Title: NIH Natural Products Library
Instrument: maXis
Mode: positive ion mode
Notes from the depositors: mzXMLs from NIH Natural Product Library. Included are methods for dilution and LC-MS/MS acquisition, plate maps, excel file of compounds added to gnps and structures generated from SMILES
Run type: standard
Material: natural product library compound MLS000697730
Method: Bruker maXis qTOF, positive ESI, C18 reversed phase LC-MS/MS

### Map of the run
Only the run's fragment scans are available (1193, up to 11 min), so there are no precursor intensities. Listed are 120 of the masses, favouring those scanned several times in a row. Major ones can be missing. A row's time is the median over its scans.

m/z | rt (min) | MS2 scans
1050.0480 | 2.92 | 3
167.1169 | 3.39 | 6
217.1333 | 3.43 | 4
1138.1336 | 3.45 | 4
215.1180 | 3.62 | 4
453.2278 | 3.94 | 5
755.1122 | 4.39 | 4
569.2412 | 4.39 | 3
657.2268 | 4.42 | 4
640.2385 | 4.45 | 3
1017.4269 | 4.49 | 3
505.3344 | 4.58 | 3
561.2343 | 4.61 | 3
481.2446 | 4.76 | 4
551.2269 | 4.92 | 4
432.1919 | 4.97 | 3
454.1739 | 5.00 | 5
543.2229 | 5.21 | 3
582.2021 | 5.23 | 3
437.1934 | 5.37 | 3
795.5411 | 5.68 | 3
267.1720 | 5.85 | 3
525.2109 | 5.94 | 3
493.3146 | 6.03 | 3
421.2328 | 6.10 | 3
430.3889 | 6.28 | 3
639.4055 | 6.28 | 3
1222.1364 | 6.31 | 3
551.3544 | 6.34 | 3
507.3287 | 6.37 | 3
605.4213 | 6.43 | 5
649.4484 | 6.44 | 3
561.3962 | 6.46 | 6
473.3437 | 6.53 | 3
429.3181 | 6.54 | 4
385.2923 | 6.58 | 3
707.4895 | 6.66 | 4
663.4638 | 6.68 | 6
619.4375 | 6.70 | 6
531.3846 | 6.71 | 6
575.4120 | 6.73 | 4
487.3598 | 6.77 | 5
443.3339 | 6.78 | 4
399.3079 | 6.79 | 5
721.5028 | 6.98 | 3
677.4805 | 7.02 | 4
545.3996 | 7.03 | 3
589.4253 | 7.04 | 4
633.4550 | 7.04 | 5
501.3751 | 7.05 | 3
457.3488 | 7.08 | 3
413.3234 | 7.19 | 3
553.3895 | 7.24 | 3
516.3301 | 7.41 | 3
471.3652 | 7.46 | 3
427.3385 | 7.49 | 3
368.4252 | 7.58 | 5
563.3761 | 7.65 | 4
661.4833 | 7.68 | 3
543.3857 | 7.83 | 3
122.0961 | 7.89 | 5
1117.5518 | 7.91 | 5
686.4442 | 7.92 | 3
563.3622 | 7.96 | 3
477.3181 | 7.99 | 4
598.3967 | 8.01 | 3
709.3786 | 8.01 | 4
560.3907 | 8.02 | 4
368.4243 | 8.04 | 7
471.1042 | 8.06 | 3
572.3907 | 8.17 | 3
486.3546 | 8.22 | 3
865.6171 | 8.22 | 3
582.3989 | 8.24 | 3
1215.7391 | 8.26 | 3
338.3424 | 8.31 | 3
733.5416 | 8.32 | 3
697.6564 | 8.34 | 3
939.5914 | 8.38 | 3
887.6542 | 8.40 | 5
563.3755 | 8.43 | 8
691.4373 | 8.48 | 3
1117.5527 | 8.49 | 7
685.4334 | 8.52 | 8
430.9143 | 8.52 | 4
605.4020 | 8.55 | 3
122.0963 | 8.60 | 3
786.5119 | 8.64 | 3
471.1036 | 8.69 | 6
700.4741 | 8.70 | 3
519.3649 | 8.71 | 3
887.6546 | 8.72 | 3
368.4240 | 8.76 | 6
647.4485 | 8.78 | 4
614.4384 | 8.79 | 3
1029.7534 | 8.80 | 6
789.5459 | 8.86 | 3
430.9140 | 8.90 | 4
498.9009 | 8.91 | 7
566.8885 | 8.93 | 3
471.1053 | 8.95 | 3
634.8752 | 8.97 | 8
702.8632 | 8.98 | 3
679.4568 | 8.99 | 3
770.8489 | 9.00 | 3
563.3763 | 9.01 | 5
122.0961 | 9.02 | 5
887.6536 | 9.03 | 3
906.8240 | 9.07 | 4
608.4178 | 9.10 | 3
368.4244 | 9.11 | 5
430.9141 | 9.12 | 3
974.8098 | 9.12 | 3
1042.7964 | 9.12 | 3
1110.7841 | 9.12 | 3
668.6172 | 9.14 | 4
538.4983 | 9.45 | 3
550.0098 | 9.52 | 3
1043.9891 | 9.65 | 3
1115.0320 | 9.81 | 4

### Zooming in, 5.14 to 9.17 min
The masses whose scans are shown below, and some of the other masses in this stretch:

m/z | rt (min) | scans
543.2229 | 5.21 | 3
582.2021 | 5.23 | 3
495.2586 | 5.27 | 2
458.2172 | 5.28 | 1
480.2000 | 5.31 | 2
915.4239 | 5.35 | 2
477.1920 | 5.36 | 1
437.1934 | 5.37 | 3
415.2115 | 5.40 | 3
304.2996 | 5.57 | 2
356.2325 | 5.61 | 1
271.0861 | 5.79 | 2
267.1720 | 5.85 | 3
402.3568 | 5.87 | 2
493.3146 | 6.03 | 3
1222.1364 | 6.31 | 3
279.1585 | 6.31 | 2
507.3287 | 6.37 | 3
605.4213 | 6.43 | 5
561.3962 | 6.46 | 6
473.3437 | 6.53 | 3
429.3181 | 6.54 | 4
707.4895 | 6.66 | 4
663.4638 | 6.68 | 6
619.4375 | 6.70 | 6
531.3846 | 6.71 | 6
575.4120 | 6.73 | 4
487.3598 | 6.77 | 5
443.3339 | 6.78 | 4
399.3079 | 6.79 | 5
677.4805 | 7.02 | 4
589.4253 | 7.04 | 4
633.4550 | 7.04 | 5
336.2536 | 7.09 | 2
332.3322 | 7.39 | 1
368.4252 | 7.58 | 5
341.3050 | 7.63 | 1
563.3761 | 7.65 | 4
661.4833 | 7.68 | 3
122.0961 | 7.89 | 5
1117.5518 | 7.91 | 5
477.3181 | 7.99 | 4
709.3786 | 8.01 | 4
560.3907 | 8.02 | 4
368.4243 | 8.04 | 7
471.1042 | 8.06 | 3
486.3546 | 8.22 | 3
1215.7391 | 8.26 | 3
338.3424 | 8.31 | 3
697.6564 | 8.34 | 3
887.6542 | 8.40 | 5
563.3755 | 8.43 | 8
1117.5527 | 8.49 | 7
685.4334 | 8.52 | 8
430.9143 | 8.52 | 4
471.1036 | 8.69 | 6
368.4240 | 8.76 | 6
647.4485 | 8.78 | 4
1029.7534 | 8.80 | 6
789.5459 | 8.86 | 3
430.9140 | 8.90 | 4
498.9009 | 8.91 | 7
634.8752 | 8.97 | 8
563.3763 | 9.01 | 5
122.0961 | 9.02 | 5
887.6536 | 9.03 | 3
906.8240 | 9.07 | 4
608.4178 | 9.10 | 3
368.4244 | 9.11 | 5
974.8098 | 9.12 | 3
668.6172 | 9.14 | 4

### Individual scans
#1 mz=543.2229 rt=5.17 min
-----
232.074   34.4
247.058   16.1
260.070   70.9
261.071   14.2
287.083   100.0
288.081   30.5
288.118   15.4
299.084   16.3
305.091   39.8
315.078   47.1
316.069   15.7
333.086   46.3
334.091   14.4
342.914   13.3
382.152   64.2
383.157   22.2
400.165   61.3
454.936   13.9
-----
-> Tentative composition C30H31N4O6+.
Peak formulas, by exact mass: m/z 288.118 C11H18N3O6+ | m/z 299.084 C19H11N2O2+ | m/z 315.078 C19H11N2O3+ | m/z 400.165 C24H22N3O3+
Ranked candidates for C30H27N3O6 [M+NH4]+: 0.12 CCOC(=O)c1ccc(NC(=O)Cn2nc(-c3ccccc3)c(-c3ccccc3)c(C(=O)OCC)c2=O)cc1 | 0.88 other

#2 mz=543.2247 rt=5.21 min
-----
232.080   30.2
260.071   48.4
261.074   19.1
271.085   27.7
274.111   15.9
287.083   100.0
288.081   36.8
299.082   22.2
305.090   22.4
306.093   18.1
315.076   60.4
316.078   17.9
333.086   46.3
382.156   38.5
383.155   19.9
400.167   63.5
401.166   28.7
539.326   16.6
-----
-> Candidate ion formulas, none certain: C33H32N2NaO4+, score 0.50. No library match.

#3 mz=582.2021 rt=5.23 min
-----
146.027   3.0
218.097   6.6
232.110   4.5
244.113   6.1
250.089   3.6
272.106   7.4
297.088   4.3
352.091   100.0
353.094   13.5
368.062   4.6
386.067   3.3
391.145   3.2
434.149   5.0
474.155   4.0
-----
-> Candidate ion formulas, none certain: C27H37ClN3O7S+, score 0.12. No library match.

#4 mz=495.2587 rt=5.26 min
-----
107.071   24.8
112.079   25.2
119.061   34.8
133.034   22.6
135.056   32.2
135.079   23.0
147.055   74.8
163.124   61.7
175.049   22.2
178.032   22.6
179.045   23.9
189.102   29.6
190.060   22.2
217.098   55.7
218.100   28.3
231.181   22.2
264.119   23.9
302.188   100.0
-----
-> Likely CCC(C)C(NC(=O)N1c2ccccc2NC(=O)C1C(C)C)C(=O)NC(Cc1ccccc1)C(=O)O or a close isomer (C27H34N4O5, [M+H]+). Likely class: Carboxylic acids and derivatives.
Peak formulas, by exact mass: m/z 107.071 C4H11O3+ | m/z 119.061 C7H7N2+ | m/z 135.056 C7H7N2O+ | m/z 135.079 C4H11N2O3+ | m/z 147.055 C8H7N2O+ | m/z 163.124 C10H15N2+ | m/z 175.049 C9H7N2O2+ | m/z 179.045 C8H7N2O3+ | m/z 189.102 C11H13N2O+ | m/z 190.060 C9H8N3O2+ | m/z 217.098 C12H13N2O2+ | m/z 218.100 C16H12N+ | m/z 231.181 C10H23N4O2+
Ranked candidates for C27H34N4O5 [M+H]+: 0.23 CCC(C)C(NC(=O)N1c2ccccc2NC(=O)C1C(C)C)C(=O)NC(Cc1ccccc1)C(=O)O | 0.14 CC(C)CC(NC(=O)N1c2ccccc2NC(=O)C1C(C)C)C(=O)NC(Cc1ccccc1)C(=O)O | 0.63 other

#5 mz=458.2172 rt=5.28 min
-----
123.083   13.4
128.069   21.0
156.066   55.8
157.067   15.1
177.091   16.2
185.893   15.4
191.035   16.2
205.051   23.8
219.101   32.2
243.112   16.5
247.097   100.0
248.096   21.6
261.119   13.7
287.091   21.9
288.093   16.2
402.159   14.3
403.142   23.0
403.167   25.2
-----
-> [M+H]+ of C25H31NO7; best candidate, uncertain: CCCCc1cc(=O)oc2c3c(cc(OCC(=O)N4CCCC4C(=O)O)c12)OC(C)(C)CC3.
Peak formulas, by exact mass: m/z 156.066 C7H10NO3+ | m/z 177.091 C11H13O2+ | m/z 191.035 C10H7O4+ | m/z 205.051 C11H9O4+ | m/z 219.101 C13H15O3+ | m/z 247.097 C14H15O4+ | m/z 287.091 C16H15O5+ | m/z 402.159 C21H24NO7+ (loss of C4H8)
Ranked candidates for C25H31NO7 [M+H]+: 0.60 CCCCc1cc(=O)oc2c3c(cc(OCC(=O)N4CCCC4C(=O)O)c12)OC(C)(C)CC3 | 0.40 other

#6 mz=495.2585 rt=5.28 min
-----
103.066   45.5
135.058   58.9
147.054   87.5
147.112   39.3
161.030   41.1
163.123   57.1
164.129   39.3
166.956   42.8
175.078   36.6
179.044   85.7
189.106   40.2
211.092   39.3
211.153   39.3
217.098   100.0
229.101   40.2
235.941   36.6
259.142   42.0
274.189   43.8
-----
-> Likely CCC(C)C(NC(=O)N1c2ccccc2NC(=O)C1C(C)C)C(=O)NC(Cc1ccccc1)C(=O)O or a close isomer (C27H34N4O5, [M+H]+). Likely class: Carboxylic acids and derivatives. This scan alone may not settle the call.
Peak formulas, by exact mass: m/z 147.054 C8H7N2O+ | m/z 147.112 C6H15N2O2+ | m/z 163.123 C10H15N2+ | m/z 164.129 C7H18NO3+ | m/z 179.044 C8H7N2O3+ | m/z 217.098 C12H13N2O2+ | m/z 229.101 C18H13+
Ranked candidates for C27H34N4O5 [M+H]+: 0.21 CCC(C)C(NC(=O)N1c2ccccc2NC(=O)C1C(C)C)C(=O)NC(Cc1ccccc1)C(=O)O | 0.12 CC(C)CC(NC(=O)N1c2ccccc2NC(=O)C1C(C)C)C(=O)NC(Cc1ccccc1)C(=O)O | 0.67 other

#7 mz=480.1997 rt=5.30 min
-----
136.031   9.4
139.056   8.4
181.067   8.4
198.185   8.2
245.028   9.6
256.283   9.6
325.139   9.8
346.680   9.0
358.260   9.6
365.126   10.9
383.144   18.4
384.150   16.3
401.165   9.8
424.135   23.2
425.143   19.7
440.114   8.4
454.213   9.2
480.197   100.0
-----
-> Comes out with scan 5, and the two masses fit one molecule, C25H31NO7, as [M+H]+ there and [M+Na]+ here. [M+Na]+ of C25H31NO7; best candidate, uncertain: CCCCc1cc(=O)oc2c3c(cc(OCC(=O)N4CCCC4C(=O)O)c12)OC(C)(C)CC3. Another ion of the same compound would help confirm this.
Peak formulas, by exact mass: m/z 139.056 C11H7+ | m/z 181.067 C13H9O+ | m/z 198.185 C12H24NO+ | m/z 325.139 C18H22NaO4+ | m/z 383.144 C20H24NaO6+ (loss of C5H7NO) | m/z 424.135 C21H23NNaO7+ (loss of C4H8) | m/z 480.197 precursor

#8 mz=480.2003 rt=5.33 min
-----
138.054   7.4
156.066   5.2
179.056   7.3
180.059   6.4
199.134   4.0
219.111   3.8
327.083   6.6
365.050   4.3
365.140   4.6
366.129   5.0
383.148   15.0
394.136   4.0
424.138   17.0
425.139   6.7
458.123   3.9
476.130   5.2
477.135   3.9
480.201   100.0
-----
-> Comes out with scan 5, and the two masses fit one molecule, C25H31NO7, as [M+H]+ there and [M+Na]+ here. [M+Na]+ of C25H31NO7; best candidate, uncertain: CCCCc1cc(=O)oc2c3c(cc(OCC(=O)N4CCCC4C(=O)O)c12)OC(C)(C)CC3. Another ion of the same compound would help confirm this.
Peak formulas, by exact mass: m/z 156.066 C7H10NO3+ | m/z 179.056 C6H11O6+ | m/z 199.134 C11H19O3+ | m/z 327.083 C16H16NaO6+ | m/z 366.129 C19H21NNaO5+ | m/z 424.138 C21H23NNaO7+ (loss of C4H8) | m/z 480.201 precursor

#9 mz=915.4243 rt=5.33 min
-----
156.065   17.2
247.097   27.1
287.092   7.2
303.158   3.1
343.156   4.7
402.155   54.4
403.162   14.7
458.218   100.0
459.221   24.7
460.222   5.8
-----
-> Appears at about the same time as scan 5, and together they fit one molecule, C25H31NO7, as [M+H]+ there and [2M+H]+ here. [2M+H]+ of C25H31NO7; best candidate, uncertain: CCCCc1cc(=O)oc2c3c(cc(OCC(=O)N4CCCC4C(=O)O)c12)OC(C)(C)CC3. Another ion of the same compound would help confirm this.
Peak formulas, by exact mass: m/z 156.065 C7H10NO3+ | m/z 247.097 C14H15O4+ | m/z 287.092 C16H15O5+ | m/z 343.156 C20H23O5+ | m/z 402.155 C21H24NO7+

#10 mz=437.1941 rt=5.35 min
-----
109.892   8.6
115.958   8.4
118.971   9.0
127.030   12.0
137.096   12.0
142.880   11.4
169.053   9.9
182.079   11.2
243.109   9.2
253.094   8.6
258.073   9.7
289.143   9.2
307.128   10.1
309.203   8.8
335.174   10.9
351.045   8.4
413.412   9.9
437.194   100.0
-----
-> Tentative composition C24H30NaO6+. This scan alone may not settle the call.

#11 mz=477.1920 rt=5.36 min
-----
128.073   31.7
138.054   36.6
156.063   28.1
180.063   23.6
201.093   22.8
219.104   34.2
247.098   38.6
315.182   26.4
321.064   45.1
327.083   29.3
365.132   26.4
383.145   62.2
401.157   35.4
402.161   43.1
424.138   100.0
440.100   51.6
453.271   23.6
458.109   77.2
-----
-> Precursor loses C2H5NO2 to 402.161. Formula: undetermined. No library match.

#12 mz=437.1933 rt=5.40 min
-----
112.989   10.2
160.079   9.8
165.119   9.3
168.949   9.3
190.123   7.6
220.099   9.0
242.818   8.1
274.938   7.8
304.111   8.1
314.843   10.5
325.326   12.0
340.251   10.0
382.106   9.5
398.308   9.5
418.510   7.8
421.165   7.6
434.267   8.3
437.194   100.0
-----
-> Tentative composition C24H30NaO6+. This scan alone may not settle the call.

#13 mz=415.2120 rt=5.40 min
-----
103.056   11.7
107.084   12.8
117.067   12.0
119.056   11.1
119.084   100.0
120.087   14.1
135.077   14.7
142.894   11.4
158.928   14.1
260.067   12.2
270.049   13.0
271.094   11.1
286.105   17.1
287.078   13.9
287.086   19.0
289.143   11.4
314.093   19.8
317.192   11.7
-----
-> Tentatively CC(=O)OCC(=CC(=O)O)CCC1C(C=O)=CC(O)C2C(C)(C)CCCC12C or a related isomer (C22H32O6, [M+Na]+). This scan alone may not settle the call.
Peak formulas, by exact mass: m/z 103.056 C8H7+ | m/z 135.077 C7H12NaO+ | m/z 271.094 C14H16NaO4+
Ranked candidates for C22H32O6 [M+Na]+: 0.36 CC(=O)OCC(=CC(=O)O)CCC1C(C=O)=CC(O)C2C(C)(C)CCCC12C | 0.64 other

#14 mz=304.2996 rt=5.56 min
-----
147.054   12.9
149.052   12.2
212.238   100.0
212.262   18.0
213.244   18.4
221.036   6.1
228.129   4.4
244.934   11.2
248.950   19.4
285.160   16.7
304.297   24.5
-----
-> Tentative composition C21H38N+.

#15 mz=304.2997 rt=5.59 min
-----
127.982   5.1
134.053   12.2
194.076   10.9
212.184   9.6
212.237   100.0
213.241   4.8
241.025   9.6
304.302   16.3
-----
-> Composition C21H38N+; not identified further. Likely class: Benzene and substituted derivatives.
Peak formulas, by exact mass: m/z 212.237 C14H30N+ (loss of C7H8) | m/z 304.302 precursor

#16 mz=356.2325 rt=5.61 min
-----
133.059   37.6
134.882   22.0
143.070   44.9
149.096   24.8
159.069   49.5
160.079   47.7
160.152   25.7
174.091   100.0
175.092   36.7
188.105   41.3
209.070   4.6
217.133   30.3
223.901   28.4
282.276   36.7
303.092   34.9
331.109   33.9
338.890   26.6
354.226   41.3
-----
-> Tentative composition C21H30N3O2+. Some main peaks are unassigned, so the spectrum may be mixed.

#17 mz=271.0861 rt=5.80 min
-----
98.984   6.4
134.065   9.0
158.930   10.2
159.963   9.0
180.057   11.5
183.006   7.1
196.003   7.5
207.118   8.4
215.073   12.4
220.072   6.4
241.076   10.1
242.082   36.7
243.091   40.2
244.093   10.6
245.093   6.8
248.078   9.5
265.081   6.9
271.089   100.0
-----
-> Tentative composition C18H11N2O+.

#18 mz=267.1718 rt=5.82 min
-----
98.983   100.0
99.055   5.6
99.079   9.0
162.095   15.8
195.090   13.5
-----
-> Tentative composition C12H28O4P+. Likely class: Organic phosphoric acids and derivatives.
Peak formulas, by exact mass: m/z 98.983 H4O4P+
Ranked candidates for C12H27O4P [M+H]+: 0.25 Tributyl phosphate, CCCCOP(=O)(OCCCC)OCCCC | 0.75 other

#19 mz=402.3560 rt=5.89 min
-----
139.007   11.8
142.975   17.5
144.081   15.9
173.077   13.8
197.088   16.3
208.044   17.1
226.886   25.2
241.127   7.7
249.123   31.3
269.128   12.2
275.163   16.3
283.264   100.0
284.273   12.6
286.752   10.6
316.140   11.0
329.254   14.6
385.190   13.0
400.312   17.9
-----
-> Tentative composition C23H48NO4+. This scan alone may not settle the call. Some main peaks are unassigned, so the spectrum may be mixed.

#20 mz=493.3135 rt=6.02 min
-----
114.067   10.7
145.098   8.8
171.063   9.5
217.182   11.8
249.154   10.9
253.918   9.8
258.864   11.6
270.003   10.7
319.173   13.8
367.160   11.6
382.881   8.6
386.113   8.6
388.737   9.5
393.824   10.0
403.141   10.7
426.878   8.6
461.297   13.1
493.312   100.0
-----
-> Tentative composition C26H46NaO7+. This spectrum alone may not be enough to confirm it.

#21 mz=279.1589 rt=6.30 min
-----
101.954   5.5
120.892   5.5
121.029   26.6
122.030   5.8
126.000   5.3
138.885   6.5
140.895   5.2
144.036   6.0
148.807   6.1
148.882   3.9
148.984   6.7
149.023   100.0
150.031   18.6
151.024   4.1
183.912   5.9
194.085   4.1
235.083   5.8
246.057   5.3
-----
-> Ion C16H23O4+, likely [M+H]+ of C16H22O4; structure open. Likely class: Benzene and substituted derivatives.
Peak formulas, by exact mass: m/z 121.029 C7H5O2+ | m/z 149.023 C8H5O3+
Ranked candidates for C16H22O4 [M+H]+: 0.21 Dibutyl phthalate, CCCCOC(=O)c1ccccc1C(=O)OCCCC | 0.08 Diisobutyl phthalate, CC(C)COC(=O)c1ccccc1C(=O)OCC(C)C | 0.71 other

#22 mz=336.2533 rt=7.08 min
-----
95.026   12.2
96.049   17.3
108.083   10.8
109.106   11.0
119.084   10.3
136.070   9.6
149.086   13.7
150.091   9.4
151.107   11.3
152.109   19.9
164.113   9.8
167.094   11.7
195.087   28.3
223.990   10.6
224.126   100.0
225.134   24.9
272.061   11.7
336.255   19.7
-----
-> Composition C20H34NO3+; not identified further.
Peak formulas, by exact mass: m/z 108.083 C7H10N+ | m/z 119.084 C9H11+ | m/z 150.091 C9H12NO+ | m/z 224.126 C12H18NO3+ | m/z 336.255 precursor

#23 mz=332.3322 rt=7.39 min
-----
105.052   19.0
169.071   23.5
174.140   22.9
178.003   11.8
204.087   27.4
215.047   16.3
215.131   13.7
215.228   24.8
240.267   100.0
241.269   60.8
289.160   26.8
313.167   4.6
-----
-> Benzyl-dimethyl-tetradecylammonium, CCCCCCCCCCCCCC[N+](C)(C)Cc1ccccc1 or a close isomer (C23H42N, [M]+). Some main peaks are unassigned, so the spectrum may be mixed.

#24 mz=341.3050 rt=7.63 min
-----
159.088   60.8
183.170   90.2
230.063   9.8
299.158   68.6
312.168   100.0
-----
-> Tentative composition C21H41O3+. Another ion of the same compound would help confirm this.

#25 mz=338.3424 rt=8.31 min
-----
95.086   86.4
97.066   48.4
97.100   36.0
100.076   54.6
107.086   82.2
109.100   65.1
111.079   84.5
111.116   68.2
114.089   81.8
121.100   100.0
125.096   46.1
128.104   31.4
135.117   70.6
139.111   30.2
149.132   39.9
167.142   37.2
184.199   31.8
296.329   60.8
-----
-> Tentative composition C22H44NO+.
Peak formulas, by exact mass: m/z 95.086 C7H11+ | m/z 97.066 C6H9O+ | m/z 97.100 C7H13+ | m/z 100.076 C5H10NO+ | m/z 107.086 C8H11+ | m/z 109.100 C8H13+ | m/z 111.079 C7H11O+ | m/z 111.116 C8H15+ | m/z 121.100 C9H13+ | m/z 125.096 C8H13O+ | m/z 135.117 C10H15+ | m/z 139.111 C9H15O+ | m/z 149.132 C11H17+ | m/z 167.142 C11H19O+ | m/z 296.329 C20H42N+ (loss of C2H2O)

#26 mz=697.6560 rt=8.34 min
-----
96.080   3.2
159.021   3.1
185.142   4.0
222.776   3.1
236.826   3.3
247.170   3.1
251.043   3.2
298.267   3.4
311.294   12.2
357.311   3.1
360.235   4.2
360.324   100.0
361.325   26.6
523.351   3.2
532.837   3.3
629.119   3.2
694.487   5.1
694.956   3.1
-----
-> Composition C44H86N2NaO2+; not identified further. Another ion of the same compound would help confirm this.
Peak formulas, by exact mass: m/z 311.294 C20H39O2+ | m/z 361.325 C23H41N2O+

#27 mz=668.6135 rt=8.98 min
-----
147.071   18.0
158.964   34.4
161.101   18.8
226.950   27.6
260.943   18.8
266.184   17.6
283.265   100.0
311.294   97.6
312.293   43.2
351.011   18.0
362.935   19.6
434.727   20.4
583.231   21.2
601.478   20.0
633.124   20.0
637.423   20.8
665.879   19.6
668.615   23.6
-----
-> Tentative composition C41H82NO5+. Some main peaks are unassigned, so the spectrum may be mixed.

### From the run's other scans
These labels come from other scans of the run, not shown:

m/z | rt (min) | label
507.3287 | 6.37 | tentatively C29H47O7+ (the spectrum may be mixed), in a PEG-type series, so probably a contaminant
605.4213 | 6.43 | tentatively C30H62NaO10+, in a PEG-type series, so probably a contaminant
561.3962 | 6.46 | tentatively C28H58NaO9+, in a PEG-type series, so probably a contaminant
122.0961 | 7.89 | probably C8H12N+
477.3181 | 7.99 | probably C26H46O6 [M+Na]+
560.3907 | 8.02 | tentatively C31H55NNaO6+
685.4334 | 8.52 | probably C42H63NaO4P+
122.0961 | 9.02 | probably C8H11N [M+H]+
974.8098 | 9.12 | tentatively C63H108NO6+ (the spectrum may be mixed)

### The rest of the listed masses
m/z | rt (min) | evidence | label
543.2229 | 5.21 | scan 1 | tentatively C30H31N4O6+
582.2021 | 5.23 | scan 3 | unassigned
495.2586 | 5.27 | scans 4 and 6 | likely CCC(C)C(NC(=O)N1c2ccccc2NC(=O)C1C(C)C)C(=O)NC(Cc1ccccc1)C(=O)O or an isomer, C27H34N4O5 [M+H]+
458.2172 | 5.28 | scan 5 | tentatively CCCCc1cc(=O)oc2c3c(cc(OCC(=O)N4CCCC4C(=O)O)c12)OC(C)(C)CC3, C25H31NO7 [M+H]+
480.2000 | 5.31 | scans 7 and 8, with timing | probably [M+Na]+ of the molecule that gives 458.2172 (C25H31NO7)
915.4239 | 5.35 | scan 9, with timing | probably [2M+H]+ of the molecule that gives 458.2172 (C25H31NO7)
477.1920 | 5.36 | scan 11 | unassigned
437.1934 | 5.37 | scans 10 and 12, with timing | tentatively C24H30NaO6+, though it may just be [M+2Na-H]+ of the molecule that gives 415.2115 (C22H32O6)
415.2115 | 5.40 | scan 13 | tentatively CC(=O)OCC(=CC(=O)O)CCC1C(C=O)=CC(O)C2C(C)(C)CCCC12C or an isomer, C22H32O6 [M+Na]+
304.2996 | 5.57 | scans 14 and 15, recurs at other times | tentatively C21H38N+ (perhaps background, or a peak's tail)
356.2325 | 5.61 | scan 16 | tentatively C21H30N3O2+ (the spectrum may be mixed)
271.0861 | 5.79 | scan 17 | tentatively C18H11N2O+
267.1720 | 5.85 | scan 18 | tentatively C12H28O4P+
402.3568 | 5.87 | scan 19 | tentatively C23H48NO4+ (the spectrum may be mixed)
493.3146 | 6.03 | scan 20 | tentatively C26H46NaO7+, in a PEG-type series, so probably a contaminant
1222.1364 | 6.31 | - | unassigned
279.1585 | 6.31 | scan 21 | probably C16H22O4 [M+H]+
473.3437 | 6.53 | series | likely an ethoxylated polymer, in a series with steps of C2H4O
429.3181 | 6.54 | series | likely an ethoxylated polymer, in a series with steps of C2H4O
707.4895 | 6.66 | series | likely an ethoxylated polymer, in a series with steps of C2H4O
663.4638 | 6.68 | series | likely an ethoxylated polymer, in a series with steps of C2H4O
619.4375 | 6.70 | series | likely an ethoxylated polymer, in a series with steps of C2H4O
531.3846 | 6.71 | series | likely an ethoxylated polymer, in a series with steps of C2H4O
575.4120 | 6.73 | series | likely an ethoxylated polymer, in a series with steps of C2H4O
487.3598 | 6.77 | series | likely an ethoxylated polymer, in a series with steps of C2H4O
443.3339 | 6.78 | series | likely an ethoxylated polymer, in a series with steps of C2H4O
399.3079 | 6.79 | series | likely an ethoxylated polymer, in a series with steps of C2H4O
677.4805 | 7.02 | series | likely an ethoxylated polymer, in a series with steps of C2H4O
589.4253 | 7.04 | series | likely an ethoxylated polymer, in a series with steps of C2H4O
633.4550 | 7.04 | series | likely an ethoxylated polymer, in a series with steps of C2H4O
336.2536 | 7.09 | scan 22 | C20H34NO3+
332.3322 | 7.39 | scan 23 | likely Benzyl-dimethyl-tetradecylammonium or an isomer, C23H42N [M]+ (the spectrum may be mixed), usually a lab contaminant
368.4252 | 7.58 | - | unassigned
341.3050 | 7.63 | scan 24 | tentatively C21H41O3+
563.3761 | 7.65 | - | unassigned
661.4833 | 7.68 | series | likely an ethoxylated polymer, in a series with steps of C2H4O
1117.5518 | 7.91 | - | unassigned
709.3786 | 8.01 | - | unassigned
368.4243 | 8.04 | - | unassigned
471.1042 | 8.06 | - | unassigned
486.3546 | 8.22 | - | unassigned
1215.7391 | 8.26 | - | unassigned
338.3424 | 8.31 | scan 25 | tentatively C22H44NO+
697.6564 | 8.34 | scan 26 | probably C44H86N2NaO2+
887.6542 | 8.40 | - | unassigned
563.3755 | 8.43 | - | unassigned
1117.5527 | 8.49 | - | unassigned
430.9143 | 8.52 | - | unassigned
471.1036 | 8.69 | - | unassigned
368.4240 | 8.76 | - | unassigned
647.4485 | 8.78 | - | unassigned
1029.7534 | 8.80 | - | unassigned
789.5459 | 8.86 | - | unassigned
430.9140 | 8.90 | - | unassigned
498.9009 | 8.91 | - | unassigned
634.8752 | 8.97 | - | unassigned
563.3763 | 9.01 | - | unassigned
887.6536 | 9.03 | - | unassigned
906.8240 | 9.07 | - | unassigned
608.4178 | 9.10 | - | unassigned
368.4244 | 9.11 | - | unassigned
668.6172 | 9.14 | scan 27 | tentatively C41H82NO5+ (the spectrum may be mixed)

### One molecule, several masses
- At 5.28 min, 3 masses probably come from one molecule, tentatively CCCCc1cc(=O)oc2c3c(cc(OCC(=O)N4CCCC4C(=O)O)c12)OC(C)(C)CC3 (C25H31NO7): 458.2172 [M+H]+, 480.2000 [M+Na]+ and 915.4239 [2M+H]+.